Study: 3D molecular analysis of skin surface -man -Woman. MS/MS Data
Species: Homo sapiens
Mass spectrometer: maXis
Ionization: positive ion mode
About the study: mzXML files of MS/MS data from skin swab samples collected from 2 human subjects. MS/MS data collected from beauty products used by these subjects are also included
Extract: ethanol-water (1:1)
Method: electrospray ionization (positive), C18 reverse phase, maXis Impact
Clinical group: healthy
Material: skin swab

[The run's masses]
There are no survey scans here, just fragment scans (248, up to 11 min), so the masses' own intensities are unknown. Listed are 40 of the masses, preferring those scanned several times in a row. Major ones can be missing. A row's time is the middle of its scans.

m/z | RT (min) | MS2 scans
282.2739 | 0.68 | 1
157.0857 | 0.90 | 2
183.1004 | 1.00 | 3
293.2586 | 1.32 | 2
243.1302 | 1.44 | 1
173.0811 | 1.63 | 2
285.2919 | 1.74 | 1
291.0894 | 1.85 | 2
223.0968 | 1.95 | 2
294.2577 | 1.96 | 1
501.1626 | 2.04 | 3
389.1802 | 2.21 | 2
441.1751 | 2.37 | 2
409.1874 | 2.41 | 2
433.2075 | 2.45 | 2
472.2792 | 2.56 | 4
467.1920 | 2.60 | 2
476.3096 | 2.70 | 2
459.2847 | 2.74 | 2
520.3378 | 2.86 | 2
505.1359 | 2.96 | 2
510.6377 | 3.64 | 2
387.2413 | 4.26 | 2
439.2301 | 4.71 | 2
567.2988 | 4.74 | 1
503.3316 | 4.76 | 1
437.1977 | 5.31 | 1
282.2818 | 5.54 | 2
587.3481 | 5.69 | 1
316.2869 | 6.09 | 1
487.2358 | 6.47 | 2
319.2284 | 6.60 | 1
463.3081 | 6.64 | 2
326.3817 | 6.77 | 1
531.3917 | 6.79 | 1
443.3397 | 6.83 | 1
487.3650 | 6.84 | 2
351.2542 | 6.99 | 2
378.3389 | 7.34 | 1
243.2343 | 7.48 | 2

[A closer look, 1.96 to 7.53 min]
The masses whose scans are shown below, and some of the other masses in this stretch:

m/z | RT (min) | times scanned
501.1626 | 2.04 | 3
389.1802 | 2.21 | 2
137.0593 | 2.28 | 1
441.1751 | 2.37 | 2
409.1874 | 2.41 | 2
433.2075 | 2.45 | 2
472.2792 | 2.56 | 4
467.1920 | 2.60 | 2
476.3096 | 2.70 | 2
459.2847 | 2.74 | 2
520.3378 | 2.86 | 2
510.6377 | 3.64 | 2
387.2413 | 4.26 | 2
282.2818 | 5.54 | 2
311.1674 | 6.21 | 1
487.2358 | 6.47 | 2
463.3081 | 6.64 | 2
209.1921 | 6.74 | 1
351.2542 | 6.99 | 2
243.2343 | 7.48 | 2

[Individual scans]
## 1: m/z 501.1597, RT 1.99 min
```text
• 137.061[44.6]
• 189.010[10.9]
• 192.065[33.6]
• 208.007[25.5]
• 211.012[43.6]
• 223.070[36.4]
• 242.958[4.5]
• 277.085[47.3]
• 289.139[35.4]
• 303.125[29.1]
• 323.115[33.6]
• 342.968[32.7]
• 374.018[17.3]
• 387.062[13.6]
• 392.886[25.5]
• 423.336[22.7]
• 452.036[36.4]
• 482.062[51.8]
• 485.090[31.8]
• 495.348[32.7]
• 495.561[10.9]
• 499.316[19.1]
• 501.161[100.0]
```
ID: Tentative composition C20H30NaO13+. Another ion of the same compound would help confirm this. Much of the strong signal is not assigned to this ion.

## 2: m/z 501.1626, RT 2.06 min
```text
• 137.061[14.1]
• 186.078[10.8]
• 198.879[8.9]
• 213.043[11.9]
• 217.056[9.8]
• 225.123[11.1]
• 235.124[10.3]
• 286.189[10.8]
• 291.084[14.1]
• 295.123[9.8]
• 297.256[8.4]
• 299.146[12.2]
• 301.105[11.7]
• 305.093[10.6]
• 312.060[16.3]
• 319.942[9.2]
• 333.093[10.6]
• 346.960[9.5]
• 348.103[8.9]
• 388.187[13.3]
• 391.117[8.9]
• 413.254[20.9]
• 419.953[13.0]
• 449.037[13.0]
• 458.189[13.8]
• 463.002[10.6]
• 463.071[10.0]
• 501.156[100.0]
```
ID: Tentative composition C20H30NaO13+. Another ion of the same compound would help confirm this.

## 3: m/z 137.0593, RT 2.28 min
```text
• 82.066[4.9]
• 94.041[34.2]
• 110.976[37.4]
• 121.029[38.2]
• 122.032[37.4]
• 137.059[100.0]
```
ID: Tentative composition C8H9O2+.

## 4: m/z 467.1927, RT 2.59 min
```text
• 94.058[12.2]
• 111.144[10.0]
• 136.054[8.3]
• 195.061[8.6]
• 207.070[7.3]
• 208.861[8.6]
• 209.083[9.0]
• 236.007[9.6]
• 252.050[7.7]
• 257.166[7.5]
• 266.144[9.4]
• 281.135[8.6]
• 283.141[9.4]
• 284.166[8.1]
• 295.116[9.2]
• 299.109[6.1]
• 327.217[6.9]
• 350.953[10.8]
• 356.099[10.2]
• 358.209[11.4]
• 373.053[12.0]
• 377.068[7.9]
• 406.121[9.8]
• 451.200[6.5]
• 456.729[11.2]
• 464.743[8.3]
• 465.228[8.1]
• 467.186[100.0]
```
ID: Tentative composition C21H32NaO10+. Another ion of the same compound would help confirm this.

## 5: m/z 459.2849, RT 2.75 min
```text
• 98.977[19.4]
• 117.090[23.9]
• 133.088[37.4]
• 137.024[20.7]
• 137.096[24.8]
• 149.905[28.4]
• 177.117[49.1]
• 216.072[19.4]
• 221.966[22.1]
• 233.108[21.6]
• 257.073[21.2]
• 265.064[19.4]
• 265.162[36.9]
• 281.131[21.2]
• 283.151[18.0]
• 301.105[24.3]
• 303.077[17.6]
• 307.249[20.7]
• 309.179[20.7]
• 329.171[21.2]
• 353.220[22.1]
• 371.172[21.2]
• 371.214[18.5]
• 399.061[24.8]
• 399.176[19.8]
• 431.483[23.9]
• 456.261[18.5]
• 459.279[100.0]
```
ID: Tentative composition C20H43O11+. This scan alone may not settle the call. Much of the strong signal is not assigned to this ion.

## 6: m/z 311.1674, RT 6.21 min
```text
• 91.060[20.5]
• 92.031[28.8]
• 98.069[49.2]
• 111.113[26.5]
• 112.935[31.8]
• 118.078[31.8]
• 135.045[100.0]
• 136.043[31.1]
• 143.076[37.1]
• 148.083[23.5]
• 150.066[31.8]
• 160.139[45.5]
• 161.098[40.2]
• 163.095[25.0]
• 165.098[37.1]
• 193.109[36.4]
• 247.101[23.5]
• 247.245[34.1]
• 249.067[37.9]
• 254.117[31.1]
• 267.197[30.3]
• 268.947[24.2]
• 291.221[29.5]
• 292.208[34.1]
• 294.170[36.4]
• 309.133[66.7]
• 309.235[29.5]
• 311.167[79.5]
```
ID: Tentative composition C20H23O3+. This scan alone may not settle the call. Much of the strong signal is not assigned to this ion.

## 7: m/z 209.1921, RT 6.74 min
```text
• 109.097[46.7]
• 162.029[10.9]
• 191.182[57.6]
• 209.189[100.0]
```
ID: Tentative composition C14H25O+. This scan alone may not settle the call.

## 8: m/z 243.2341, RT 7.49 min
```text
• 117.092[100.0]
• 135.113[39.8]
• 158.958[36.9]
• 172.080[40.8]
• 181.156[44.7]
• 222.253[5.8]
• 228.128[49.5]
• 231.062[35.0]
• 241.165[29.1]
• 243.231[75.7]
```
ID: Tentative composition C15H31O2+. This scan alone may not settle the call.

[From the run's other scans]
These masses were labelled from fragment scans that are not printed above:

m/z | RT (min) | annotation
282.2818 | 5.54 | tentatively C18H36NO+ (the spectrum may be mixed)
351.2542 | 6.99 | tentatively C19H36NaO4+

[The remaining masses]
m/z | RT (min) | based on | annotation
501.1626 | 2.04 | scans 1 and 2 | tentatively C20H30NaO13+ (the spectrum may be mixed)
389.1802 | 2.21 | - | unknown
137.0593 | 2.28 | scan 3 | tentatively C8H9O2+
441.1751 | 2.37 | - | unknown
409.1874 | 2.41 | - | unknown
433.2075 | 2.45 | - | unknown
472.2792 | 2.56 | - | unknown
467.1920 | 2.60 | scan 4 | tentatively C21H32NaO10+
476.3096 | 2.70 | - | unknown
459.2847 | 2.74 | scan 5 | tentatively C20H43O11+ (the spectrum may be mixed)
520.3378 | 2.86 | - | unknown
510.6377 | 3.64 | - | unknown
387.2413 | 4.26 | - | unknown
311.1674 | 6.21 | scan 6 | tentatively C20H23O3+ (the spectrum may be mixed)
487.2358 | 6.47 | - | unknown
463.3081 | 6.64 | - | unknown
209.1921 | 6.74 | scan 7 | tentatively C14H25O+
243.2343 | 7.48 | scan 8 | tentatively C15H31O2+